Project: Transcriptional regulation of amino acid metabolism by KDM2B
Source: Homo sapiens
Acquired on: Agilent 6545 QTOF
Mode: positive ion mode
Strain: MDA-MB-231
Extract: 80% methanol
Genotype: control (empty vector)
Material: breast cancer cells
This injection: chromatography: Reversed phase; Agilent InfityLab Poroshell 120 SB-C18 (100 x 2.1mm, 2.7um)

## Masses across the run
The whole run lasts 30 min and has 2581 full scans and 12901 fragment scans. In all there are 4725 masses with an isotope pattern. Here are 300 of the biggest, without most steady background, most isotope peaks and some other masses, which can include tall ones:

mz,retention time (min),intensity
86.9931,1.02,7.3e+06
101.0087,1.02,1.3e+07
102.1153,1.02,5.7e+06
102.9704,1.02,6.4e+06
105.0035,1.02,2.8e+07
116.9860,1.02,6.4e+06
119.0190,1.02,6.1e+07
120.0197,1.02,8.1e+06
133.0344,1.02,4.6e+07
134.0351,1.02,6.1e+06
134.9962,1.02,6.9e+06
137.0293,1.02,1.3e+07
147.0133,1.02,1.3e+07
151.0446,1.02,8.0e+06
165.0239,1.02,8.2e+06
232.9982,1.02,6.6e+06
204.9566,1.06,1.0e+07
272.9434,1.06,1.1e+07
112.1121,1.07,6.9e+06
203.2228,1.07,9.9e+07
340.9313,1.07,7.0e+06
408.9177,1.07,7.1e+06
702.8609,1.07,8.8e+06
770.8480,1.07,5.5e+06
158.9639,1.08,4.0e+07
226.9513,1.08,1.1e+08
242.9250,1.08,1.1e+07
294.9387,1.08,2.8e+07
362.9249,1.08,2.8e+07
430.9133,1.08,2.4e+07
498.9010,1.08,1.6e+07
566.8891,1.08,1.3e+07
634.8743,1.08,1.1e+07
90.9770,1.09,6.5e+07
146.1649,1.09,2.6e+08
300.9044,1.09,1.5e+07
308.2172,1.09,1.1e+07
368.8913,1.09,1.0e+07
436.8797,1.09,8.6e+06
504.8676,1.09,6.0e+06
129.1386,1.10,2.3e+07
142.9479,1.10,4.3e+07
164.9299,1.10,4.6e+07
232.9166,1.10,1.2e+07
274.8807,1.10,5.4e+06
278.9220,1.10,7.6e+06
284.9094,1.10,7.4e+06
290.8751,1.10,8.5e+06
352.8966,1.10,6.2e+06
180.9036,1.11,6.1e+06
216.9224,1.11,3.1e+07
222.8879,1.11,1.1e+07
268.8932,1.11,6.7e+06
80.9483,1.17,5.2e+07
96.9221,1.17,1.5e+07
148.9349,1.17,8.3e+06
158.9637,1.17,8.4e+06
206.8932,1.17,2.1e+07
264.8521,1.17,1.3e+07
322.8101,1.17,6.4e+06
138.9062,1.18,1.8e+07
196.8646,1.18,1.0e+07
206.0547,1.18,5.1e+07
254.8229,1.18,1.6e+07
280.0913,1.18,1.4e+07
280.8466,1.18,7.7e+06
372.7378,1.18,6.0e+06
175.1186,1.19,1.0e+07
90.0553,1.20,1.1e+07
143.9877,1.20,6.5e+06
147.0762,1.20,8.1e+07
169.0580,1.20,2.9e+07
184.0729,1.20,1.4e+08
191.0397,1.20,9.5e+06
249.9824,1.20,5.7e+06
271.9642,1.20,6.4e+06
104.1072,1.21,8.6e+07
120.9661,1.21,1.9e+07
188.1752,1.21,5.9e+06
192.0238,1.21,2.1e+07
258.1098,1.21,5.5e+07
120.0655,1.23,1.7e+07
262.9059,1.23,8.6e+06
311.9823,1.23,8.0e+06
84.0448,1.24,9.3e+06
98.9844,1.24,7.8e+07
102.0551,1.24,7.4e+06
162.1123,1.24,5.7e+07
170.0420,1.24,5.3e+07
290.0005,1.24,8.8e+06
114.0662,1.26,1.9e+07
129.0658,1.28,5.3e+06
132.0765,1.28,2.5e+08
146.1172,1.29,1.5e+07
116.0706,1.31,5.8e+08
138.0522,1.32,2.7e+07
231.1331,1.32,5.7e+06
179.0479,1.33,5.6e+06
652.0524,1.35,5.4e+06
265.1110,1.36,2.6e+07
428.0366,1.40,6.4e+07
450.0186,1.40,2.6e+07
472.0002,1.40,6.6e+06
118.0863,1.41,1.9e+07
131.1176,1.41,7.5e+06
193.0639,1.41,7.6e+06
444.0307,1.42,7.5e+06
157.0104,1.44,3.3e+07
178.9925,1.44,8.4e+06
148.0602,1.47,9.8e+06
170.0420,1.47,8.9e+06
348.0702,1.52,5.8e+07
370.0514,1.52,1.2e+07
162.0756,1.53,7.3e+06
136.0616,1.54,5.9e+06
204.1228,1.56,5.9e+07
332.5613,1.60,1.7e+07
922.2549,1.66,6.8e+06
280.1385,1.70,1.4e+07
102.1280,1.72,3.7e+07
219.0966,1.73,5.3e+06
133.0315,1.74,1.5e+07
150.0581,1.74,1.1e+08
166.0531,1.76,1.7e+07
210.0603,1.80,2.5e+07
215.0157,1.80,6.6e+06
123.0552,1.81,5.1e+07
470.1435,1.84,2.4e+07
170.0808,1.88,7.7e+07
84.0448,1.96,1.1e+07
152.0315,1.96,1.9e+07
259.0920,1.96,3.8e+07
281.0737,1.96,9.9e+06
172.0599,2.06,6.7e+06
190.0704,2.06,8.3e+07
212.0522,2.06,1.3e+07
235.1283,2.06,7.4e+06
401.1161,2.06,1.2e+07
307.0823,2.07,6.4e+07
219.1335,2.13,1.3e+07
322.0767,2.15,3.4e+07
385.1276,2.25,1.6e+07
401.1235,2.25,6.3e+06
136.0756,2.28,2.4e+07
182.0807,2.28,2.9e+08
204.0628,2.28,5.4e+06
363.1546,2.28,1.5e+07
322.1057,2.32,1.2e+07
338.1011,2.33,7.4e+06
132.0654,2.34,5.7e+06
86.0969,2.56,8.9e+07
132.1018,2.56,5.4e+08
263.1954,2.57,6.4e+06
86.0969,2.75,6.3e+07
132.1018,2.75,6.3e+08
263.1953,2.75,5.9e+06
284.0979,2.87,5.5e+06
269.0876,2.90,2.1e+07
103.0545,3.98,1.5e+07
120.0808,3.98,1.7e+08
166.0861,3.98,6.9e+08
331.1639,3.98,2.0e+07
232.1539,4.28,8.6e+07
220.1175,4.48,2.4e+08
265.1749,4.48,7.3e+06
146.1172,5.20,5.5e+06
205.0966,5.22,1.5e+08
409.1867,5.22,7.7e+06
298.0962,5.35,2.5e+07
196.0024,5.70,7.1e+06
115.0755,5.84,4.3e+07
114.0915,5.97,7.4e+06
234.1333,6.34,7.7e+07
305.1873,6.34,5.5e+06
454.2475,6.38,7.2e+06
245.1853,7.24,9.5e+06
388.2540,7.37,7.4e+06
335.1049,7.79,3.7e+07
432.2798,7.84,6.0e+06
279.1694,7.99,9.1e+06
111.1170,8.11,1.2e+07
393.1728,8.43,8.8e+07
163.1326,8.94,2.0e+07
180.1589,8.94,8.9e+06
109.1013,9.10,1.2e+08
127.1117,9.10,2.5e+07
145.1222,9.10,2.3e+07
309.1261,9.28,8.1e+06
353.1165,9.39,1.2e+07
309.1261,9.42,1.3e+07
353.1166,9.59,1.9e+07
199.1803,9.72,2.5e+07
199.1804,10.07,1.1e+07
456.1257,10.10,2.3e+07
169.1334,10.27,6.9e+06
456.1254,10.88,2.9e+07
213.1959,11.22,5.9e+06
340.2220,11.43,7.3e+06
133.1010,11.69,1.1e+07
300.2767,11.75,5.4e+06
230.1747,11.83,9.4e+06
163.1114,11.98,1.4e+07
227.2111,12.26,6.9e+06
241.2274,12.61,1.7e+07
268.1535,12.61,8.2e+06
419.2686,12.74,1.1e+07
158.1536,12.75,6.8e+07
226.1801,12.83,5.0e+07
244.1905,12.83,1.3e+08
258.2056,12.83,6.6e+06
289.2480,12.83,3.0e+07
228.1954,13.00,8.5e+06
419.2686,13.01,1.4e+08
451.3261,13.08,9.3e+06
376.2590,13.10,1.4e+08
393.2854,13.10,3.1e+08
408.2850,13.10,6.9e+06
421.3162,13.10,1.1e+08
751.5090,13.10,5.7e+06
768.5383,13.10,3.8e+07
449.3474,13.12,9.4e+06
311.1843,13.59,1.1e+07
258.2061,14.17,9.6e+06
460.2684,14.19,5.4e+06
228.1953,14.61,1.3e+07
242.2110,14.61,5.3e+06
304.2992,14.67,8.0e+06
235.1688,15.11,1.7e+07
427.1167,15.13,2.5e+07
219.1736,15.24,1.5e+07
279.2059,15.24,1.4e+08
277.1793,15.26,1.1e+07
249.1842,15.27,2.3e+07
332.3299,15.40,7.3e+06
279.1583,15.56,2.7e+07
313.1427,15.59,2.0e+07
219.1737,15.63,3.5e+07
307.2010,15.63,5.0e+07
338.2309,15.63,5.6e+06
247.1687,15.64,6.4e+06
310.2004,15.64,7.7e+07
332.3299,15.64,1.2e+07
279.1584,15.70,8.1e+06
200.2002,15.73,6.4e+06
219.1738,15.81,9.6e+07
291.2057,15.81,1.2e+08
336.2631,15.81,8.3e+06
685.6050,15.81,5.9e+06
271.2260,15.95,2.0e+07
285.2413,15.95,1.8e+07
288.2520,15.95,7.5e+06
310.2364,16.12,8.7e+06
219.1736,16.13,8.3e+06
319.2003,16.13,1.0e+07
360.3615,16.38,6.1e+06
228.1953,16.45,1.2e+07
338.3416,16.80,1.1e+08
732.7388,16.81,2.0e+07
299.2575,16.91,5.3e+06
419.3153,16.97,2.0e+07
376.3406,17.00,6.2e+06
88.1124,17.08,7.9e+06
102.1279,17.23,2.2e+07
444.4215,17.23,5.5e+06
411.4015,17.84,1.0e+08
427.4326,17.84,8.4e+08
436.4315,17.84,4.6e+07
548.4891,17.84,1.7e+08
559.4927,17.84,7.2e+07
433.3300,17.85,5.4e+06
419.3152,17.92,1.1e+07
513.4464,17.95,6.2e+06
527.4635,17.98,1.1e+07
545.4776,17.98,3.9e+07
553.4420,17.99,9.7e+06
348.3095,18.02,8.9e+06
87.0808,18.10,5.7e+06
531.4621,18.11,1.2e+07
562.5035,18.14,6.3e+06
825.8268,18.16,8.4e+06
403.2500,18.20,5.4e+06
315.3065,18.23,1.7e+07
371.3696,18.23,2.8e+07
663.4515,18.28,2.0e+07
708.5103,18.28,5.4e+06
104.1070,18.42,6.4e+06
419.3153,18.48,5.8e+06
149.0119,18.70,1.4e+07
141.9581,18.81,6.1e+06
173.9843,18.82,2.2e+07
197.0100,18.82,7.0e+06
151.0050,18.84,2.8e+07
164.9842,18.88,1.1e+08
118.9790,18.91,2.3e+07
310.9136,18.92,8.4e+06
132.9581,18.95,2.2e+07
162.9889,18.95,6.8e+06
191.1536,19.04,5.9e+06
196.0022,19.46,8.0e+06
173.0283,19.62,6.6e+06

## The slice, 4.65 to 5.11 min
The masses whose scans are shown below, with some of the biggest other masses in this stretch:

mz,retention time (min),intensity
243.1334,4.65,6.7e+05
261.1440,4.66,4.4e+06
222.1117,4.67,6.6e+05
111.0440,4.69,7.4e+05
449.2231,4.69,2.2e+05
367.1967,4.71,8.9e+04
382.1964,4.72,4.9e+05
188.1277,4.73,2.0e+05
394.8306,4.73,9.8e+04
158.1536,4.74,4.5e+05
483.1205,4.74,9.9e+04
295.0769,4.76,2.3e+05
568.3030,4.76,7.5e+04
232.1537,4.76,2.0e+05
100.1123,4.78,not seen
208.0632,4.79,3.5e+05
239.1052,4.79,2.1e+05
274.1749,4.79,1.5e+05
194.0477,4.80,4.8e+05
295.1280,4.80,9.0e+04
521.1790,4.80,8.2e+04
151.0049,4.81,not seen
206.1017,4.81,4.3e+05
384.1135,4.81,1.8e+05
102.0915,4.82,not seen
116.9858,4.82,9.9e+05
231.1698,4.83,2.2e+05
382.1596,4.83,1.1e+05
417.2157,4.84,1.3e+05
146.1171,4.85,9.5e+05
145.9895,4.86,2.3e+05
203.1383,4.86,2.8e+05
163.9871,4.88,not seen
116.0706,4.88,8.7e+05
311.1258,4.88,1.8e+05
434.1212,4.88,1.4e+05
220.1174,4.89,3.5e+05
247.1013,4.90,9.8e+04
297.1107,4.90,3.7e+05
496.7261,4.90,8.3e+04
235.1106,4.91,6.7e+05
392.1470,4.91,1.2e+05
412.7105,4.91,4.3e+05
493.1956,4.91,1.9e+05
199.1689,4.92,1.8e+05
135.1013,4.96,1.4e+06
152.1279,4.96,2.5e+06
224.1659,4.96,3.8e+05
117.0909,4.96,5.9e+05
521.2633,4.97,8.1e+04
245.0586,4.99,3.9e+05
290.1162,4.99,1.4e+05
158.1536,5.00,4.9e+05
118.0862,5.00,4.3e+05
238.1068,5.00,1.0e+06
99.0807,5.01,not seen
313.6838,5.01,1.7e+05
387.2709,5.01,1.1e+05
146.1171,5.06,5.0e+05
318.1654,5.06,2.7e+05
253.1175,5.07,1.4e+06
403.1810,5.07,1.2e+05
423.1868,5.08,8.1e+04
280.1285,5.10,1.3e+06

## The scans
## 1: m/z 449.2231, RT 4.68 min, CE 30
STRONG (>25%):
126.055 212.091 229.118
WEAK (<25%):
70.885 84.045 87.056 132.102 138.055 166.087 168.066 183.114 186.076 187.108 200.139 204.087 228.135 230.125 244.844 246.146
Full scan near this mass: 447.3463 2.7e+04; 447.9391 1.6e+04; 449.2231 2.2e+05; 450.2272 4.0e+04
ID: Likely formula C18H32N4O9 ([M+H]+, ion C18H33N4O9+).
Possible structures for C18H32N4O9 [M+H]+ (probability):
- CC(=O)NC1C(NC(=O)CC(N)C(=O)NC(CC(C)C)C(=O)O)OC(CO)C(O)C1O (in silico) 0.10
- CCC(C)C(NC(=O)C(N)CC(=O)NC1OC(CO)C(O)C(O)C1NC(C)=O)C(=O)O (in silico) 0.03
- other 0.87
Assigned peaks:
- 84.045 = C4H6NO+
- 87.056 = C3H7N2O+
- 126.055 = C6H8NO2+
- 183.114 = C9H15N2O2+
- 187.108 = C8H15N2O3+
- 204.087 = C8H14NO5+
- 212.091 = C8H12N4O3+•
- 229.118 = C10H17N2O4+
- 246.146 = C10H20N3O4+

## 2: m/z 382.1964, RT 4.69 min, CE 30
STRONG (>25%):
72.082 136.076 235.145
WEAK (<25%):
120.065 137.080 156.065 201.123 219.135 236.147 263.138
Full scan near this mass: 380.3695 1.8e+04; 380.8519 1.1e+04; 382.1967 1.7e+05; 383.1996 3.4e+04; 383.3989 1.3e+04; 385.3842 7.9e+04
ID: Likely formula C18H27N3O6 ([M+H]+, ion C18H28N3O6+). Likely class: Polypeptides.
Possible structures for C18H27N3O6 [M+H]+ (probability):
- Tyr-Val-Thr, CC(C)C(NC(=O)C(N)Cc1ccc(O)cc1)C(=O)NC(C(=O)O)C(C)O 0.48
- other 0.52
Assigned peaks:
- 72.082 = C4H10N+
- 136.076 = C8H10NO+
- 219.135 = C9H19N2O4+
- 235.145 = C13H19N2O2+

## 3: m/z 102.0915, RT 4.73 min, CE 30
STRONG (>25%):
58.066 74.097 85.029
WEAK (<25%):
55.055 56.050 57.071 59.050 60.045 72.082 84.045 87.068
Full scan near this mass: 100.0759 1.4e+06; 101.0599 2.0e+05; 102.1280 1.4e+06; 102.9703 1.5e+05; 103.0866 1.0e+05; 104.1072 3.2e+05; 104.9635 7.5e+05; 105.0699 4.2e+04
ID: The ion is C5H12NO+.
Assigned peaks:
- 55.055 = C4H7+ (loss of CH5NO)
- 56.050 = C3H6N+ (loss of C2H6O)
- 57.071 = C4H9+ (loss of CH3NO)
- 58.066 = C3H8N+ (loss of C2H4O)
- 59.050 = C3H7O+ (loss of C2H5N)
- 60.045 = C2H6NO+ (loss of C3H6)
- 72.082 = C4H10N+ (loss of CH2O)
- 74.097 = C4H12N+ (loss of CO)

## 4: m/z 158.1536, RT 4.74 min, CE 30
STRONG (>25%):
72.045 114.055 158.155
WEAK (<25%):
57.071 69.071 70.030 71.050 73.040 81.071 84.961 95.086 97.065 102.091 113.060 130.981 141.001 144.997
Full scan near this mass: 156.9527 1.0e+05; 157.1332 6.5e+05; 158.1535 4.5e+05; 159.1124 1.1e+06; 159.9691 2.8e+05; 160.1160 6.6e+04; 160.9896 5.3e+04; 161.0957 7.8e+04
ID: Likely formula C9H19NO ([M+H]+, ion C9H20NO+).
Assigned peaks:
- 72.045 = C3H6NO+ (loss of C6H14)
- 95.086 = C7H11+
- 102.091 = C5H12NO+ (loss of C4H8)
- 158.155 = precursor

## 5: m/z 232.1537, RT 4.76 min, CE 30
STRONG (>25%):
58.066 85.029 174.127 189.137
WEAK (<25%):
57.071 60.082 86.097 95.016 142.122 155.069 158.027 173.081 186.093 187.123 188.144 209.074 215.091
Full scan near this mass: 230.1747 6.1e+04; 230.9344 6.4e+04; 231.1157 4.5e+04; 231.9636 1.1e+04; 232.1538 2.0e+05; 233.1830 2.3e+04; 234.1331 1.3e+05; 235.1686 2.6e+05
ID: CAR 4:0, C11H21NO4, [M+H]+; acylcarnitine by its class-specific fragments. The spectrum gives chain length, not branching or attachment site.
Assigned peaks:
- 57.071 = C4H9+
- 58.066 = C3H8N+
- 60.082 = C3H10N+
- 85.029 = C4H5O2+
- 86.097 = C5H12N+
- 142.122 = C8H16NO+ (loss of C3H6O3)
- 173.081 = C8H13O4+ (loss of C3H9N)

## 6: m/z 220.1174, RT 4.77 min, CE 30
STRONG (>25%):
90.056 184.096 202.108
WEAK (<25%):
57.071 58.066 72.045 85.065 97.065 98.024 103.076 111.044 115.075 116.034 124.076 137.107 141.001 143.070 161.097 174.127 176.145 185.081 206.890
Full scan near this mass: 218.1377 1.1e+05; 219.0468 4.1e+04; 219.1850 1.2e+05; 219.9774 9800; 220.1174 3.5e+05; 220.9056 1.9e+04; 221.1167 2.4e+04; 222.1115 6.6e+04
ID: Level 3: C9H17NO5 | [M+H]+ | pantothenic acid or isomer | CC(C)(CO)C(O)C(=O)NCCC(=O)O. Class: Organooxygen compounds.
Assigned peaks:
- 57.071 = C4H9+
- 72.045 = C3H6NO+
- 85.065 = C5H9O+
- 90.056 = C3H8NO2+
- 98.024 = C4H4NO2+
- 103.076 = C5H11O2+
- 116.034 = C4H6NO3+
- 124.076 = C7H10NO+
- 202.108 = C9H16NO4+ (loss of H2O)

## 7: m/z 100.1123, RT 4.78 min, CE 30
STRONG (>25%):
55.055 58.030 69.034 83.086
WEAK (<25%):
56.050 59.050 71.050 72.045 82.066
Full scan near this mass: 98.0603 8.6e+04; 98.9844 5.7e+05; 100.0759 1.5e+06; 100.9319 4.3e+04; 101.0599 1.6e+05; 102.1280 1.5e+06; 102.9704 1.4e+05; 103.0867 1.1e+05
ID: The ion is C6H14N+.
Assigned peaks:
- 55.055 = C4H7+ (loss of C2H7N)
- 56.050 = C3H6N+ (loss of C3H8)
- 83.086 = C6H11+ (loss of NH3)

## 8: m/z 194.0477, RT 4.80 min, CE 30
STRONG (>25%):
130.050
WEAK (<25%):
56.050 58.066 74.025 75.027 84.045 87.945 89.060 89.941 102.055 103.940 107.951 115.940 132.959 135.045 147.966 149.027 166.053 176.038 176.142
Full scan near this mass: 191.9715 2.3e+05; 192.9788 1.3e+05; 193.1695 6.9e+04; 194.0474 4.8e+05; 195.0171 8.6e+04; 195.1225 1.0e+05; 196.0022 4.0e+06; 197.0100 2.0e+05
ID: Likely formula C6H11NO4S ([M+H]+, ion C6H12NO4S+). Likely class: Carboxylic acids and derivatives.
Assigned peaks:
- 56.050 = C3H6N+
- 58.066 = C3H8N+
- 74.025 = C2H4NO2+
- 84.045 = C4H6NO+
- 89.060 = C4H9O2+
- 102.055 = C4H8NO2+ (loss of C2H4O2S)
- 130.050 = C5H8NO3+ (loss of CH4OS)

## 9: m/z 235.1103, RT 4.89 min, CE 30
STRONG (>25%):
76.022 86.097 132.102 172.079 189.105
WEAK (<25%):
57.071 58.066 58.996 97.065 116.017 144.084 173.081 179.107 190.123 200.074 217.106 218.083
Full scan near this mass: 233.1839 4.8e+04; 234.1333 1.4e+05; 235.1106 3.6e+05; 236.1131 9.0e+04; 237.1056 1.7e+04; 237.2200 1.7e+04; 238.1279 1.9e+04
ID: Likely formula C9H18N2O3S ([M+H]+, ion C9H19N2O3S+). Likely class: Carboxylic acids and derivatives.
Possible structures for C9H18N2O3S [M+H]+ (probability):
- Cys-Leu, CC(C)CC(NC(=O)C(N)CS)C(=O)O 0.50
- Cysteinyl-Isoleucine, CCC(C)C(NC(=O)C(N)CS)C(=O)O 0.03
- other 0.47
Assigned peaks:
- 57.071 = C4H9+
- 58.066 = C3H8N+
- 58.996 = C2H3S+
- 76.022 = C2H6NS+
- 86.097 = C5H12N+
- 132.102 = C6H14NO2+
- 172.079 = C8H14NOS+ (loss of CH5NO2)

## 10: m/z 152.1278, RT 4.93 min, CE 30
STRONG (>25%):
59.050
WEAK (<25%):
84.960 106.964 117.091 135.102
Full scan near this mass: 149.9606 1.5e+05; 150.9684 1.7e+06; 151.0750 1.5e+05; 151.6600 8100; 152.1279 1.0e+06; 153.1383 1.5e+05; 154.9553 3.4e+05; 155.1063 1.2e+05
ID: Likely formula C6H14O3 ([M+NH4]+, ion C6H18NO3+). Likely class: Organooxygen compounds.
Possible structures for C6H14O3 [M+NH4]+ (probability):
- poly(propylene glycol) macromolecule, CC(O)COC(C)CO 0.12
- 1,1'-oxydi-2-propanol, CC(O)COCC(C)O 0.12
- 3-(3-hydroxypropoxy)propan-1-ol, OCCCOCCCO 0.04
- other 0.72
Assigned peaks:
- 59.050 = C3H7O+
- 117.091 = C6H13O2+ (loss of H2O + NH3)
- 135.102 = C6H15O3+ (loss of NH3)

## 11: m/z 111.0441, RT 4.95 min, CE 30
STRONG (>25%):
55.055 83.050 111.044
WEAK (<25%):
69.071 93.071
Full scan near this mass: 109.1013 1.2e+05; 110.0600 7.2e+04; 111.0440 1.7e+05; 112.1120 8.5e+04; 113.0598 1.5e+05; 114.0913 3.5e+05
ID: Likely formula C6H6O2 ([M+H]+, ion C6H7O2+).
Possible structures for C6H6O2 [M+H]+ (probability):
- Hydroquinone, Oc1ccc(O)cc1 0.06
- Resorcinol, Oc1cccc(O)c1 0.05
- Catechol, Oc1ccccc1O 0.05
- methyl (E)-pent-2-en-4-ynoate, C#CC=CC(=O)OC 0.04
- other 0.80
Assigned peaks:
- 55.055 = C4H7+ (loss of C2O2)
- 83.050 = C5H7O+ (loss of CO)
- 111.044 = precursor

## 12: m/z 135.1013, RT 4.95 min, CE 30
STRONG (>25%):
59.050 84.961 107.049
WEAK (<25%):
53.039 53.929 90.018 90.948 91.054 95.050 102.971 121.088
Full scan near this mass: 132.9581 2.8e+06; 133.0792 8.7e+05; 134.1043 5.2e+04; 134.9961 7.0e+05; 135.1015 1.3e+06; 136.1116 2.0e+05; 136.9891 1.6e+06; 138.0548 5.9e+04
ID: Comes out with scan 10, and together they fit one molecule, C6H14O3, as [M+NH4]+ there and [M+H]+ here. So this ion is probably C6H15O3+.

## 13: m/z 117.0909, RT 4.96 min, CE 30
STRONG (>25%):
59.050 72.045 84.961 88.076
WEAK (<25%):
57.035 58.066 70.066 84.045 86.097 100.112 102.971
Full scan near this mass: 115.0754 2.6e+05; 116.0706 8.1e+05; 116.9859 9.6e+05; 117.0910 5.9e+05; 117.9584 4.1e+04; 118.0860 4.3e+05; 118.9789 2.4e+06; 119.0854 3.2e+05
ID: The ion at 59.050 would be the monomer if this is a proton-bound dimer. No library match. No confident formula. Small ions: 88.076 C4H10NO+, 72.045 C3H6NO+, 70.066 C4H8N+, 59.050 C3H7O+, 58.066 C3H8N+. Commonly read as 70.066 (proline immonium), though other structures fit. The spectrum may be mixed.

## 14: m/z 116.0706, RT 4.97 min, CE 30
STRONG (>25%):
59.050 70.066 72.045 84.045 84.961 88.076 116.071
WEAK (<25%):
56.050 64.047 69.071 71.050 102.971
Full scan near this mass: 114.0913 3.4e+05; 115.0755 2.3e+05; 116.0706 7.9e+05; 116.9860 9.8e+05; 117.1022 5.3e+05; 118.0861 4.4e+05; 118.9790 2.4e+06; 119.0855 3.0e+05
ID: Likely formula C5H9NO2 ([M+H]+, ion C5H10NO2+).
Assigned peaks:
- 56.050 = C3H6N+ (loss of C2H4O2)
- 59.050 = C3H7O+ (loss of C2H3NO)
- 70.066 = C4H8N+ (loss of CH2O2)
- 71.050 = C4H7O+ (loss of CH3NO)
- 72.045 = C3H6NO+ (loss of C2H4O)
- 84.045 = C4H6NO+ (loss of CH4O)
- 88.076 = C4H10NO+ (loss of CO)
- 116.071 = precursor

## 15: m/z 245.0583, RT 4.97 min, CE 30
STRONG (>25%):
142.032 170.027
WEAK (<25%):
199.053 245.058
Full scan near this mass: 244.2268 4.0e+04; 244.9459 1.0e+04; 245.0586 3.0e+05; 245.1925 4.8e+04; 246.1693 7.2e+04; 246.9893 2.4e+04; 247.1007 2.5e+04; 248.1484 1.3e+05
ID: Likely formula C9H12N2O4S ([M+H]+, ion C9H13N2O4S+). Likely class: Carboxylic acids and derivatives.
Possible structures for C9H12N2O4S [M+H]+ (probability):
- O=C(O)CNC(=O)C1CSC2CCC(=O)N21 (in silico) 0.13
- Cc1sc(=O)n(CC(=O)NCC(=O)O)c1C 0.06
- other 0.81
Assigned peaks:
- 142.032 = C6H8NOS+
- 170.027 = C7H8NO2S+ (loss of C2H5NO2)
- 245.058 = precursor

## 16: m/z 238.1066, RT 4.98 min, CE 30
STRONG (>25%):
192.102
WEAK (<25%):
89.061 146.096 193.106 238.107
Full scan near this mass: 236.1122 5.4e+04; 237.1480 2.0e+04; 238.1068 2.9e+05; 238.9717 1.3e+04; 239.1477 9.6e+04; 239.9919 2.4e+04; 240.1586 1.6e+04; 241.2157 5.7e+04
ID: Likely formula C12H15NO4 ([M+H]+, ion C12H16NO4+). Likely class: Carboxylic acids and derivatives.
Assigned peaks:
- 89.061 = C4H9O2+
- 192.102 = C11H14NO2+ (loss of CH2O2)
- 238.107 = precursor

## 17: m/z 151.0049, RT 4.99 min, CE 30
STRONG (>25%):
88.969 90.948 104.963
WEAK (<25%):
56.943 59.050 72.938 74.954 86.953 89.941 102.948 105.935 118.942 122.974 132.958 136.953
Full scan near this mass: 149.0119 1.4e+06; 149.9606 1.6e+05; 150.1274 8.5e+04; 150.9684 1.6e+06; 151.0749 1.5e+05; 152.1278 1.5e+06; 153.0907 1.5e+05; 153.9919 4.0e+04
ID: Reads as inorganic or metal-containing ion.

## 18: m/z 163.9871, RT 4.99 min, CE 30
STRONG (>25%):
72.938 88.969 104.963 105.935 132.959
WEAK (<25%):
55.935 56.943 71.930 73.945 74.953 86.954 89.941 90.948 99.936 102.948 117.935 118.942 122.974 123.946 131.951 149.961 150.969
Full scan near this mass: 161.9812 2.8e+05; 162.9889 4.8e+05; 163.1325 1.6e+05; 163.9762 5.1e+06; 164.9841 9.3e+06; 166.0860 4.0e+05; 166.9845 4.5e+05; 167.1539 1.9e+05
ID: Reads as inorganic or metal-containing ion.

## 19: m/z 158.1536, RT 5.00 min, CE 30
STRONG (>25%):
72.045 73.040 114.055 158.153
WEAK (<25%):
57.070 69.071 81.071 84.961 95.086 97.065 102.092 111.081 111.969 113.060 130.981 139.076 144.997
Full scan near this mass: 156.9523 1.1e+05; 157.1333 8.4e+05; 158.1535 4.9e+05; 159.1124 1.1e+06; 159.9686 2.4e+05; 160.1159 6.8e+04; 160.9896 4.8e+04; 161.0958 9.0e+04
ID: Likely formula C9H19NO ([M+H]+, ion C9H20NO+).
Assigned peaks:
- 72.045 = C3H6NO+ (loss of C6H14)
- 95.086 = C7H11+
- 102.092 = C5H12NO+ (loss of C4H8)
- 158.153 = precursor

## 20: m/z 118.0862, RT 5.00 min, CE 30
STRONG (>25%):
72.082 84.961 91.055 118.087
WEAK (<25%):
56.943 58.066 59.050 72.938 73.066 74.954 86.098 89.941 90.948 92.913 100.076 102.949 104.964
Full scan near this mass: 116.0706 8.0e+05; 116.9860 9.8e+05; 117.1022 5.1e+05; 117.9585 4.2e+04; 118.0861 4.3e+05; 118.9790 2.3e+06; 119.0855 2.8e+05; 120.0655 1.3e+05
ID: The ion is C5H12NO2+.

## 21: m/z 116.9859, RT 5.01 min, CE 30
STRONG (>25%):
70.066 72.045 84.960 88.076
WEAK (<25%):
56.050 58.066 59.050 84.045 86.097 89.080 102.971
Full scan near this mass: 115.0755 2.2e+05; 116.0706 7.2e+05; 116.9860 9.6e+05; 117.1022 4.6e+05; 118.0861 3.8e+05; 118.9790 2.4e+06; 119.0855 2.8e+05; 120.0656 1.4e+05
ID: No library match. No confident formula. Losses from the precursor: CH4O to 84.960.

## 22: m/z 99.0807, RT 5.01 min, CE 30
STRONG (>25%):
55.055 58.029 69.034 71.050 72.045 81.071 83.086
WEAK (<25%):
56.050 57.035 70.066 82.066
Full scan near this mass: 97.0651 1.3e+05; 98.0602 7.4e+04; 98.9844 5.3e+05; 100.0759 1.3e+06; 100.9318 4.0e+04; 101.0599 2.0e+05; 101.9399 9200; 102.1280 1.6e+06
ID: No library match. No confident formula. Losses from the precursor: H2O to 81.071, C2H4 to 71.050, C3H6 to 57.035. Small ions: 83.086 C6H11+, 81.071 C6H9+, 69.034 C4H5O+, 56.050 C3H6N+.

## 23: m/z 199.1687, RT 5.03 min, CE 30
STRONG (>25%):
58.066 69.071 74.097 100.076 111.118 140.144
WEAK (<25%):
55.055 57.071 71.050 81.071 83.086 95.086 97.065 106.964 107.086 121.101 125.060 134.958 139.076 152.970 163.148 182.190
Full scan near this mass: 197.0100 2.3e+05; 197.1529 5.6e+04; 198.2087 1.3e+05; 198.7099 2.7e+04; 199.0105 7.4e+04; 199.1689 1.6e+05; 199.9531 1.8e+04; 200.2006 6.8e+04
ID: Tentative composition C12H23O2+. A better scan would help confirm this. Much of the strong signal is not assigned to this ion.

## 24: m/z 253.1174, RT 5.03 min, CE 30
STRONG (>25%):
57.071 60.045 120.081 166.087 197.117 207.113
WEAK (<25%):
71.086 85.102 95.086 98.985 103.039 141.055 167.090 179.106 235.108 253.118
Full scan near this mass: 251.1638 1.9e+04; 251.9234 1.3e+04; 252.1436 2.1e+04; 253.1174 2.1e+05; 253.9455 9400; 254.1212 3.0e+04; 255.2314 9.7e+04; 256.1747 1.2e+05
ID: [M+H]+ of C12H16N2O4. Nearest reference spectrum Ser-phe, OC(=O)C(Cc1ccccc1)NC(=O)C(N)CO; the fit is partial, so an isomer is as likely. Belongs to Carboxylic acids and derivatives.
Assigned peaks:
- 57.071 = C4H9+
- 60.045 = C2H6NO+
- 71.086 = C5H11+
- 95.086 = C7H11+
- 120.081 = C8H10N+
- 166.087 = C9H12NO2+ (loss of C3H5NO2)
- 235.108 = C12H15N2O3+ (loss of H2O)
- 253.118 = precursor

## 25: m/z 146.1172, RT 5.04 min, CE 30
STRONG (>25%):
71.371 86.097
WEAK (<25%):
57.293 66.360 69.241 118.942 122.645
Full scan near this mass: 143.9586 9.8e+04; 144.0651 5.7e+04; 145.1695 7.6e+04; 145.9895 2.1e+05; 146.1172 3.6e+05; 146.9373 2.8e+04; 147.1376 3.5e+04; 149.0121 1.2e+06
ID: The ion is C7H16NO2+. A better scan would help confirm this. Much of the strong signal is not assigned to this ion.

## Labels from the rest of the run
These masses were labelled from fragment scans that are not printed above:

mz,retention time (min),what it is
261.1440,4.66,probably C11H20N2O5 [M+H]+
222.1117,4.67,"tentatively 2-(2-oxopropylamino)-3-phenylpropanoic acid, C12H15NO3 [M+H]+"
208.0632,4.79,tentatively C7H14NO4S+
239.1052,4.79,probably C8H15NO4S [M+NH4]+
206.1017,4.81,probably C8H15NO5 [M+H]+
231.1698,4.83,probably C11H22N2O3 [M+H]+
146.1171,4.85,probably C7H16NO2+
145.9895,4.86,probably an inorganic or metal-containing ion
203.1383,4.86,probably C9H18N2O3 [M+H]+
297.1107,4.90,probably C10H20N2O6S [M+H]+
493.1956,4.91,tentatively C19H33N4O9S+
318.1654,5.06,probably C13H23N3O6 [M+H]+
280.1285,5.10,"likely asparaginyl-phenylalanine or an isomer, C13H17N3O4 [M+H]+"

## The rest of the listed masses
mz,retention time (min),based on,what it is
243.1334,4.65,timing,probably [M+H-H2O]+ of the molecule that gives 261.1440 (C11H20N2O5)
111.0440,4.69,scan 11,probably C6H6O2 [M+H]+
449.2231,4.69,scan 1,probably C18H32N4O9 [M+H]+
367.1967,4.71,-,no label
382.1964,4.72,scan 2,probably C18H27N3O6 [M+H]+
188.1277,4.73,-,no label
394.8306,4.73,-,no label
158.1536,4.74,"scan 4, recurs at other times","probably C9H19NO [M+H]+ (perhaps background, or a peak's tail)"
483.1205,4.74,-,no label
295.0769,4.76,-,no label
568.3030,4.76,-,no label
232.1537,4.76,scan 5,"CAR 4:0, C11H21NO4 [M+H]+"
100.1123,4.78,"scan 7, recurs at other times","C6H14N+ (not in the survey scan, so doubtful) (perhaps background, or a peak's tail)"
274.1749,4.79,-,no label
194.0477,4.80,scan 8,probably C6H11NO4S [M+H]+
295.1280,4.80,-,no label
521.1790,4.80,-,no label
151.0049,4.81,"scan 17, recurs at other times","probably an inorganic or metal-containing ion (not in the survey scan, so doubtful) (perhaps background, or a peak's tail)"
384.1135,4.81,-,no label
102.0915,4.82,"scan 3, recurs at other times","C5H12NO+ (not in the survey scan, so doubtful) (perhaps background, or a peak's tail)"
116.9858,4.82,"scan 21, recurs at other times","no label (perhaps background, or a peak's tail)"
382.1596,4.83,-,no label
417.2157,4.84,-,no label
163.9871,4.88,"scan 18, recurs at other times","probably an inorganic or metal-containing ion (not in the survey scan, so doubtful) (perhaps background, or a peak's tail)"
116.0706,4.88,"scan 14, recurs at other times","probably C5H9NO2 [M+H]+ (perhaps background, or a peak's tail)"
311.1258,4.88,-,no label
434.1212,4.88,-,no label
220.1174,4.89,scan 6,"tentatively pantothenic acid or an isomer, C9H17NO5 [M+H]+"
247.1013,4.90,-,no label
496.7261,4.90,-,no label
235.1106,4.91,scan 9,probably C9H18N2O3S [M+H]+
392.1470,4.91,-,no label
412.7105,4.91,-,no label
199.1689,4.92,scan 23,tentatively C12H23O2+ (the spectrum may be mixed)
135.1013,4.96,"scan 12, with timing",probably [M+H]+ of the molecule that gives 152.1279 (C6H14O3)
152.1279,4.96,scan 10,probably C6H14O3 [M+NH4]+
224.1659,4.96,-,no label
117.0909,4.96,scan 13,no label
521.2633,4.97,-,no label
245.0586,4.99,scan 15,probably C9H12N2O4S [M+H]+
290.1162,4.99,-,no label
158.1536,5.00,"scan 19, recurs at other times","probably C9H19NO [M+H]+ (perhaps background, or a peak's tail)"
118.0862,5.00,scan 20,probably C5H12NO2+
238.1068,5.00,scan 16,probably C12H15NO4 [M+H]+
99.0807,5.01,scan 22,no label
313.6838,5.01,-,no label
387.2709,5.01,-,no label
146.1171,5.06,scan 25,probably C7H16NO2+ (the spectrum may be mixed)
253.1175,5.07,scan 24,"tentatively Ser-phe or an isomer, C12H16N2O4 [M+H]+"
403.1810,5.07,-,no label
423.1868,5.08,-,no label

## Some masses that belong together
- At 4.66 min, 2 masses probably come from one molecule, C11H20N2O5: 261.1440 [M+H]+ and 243.1334 [M+H-H2O]+.
- At 4.96 min, 2 masses probably come from one molecule, C6H14O3: 152.1279 [M+NH4]+ and 135.1013 [M+H]+.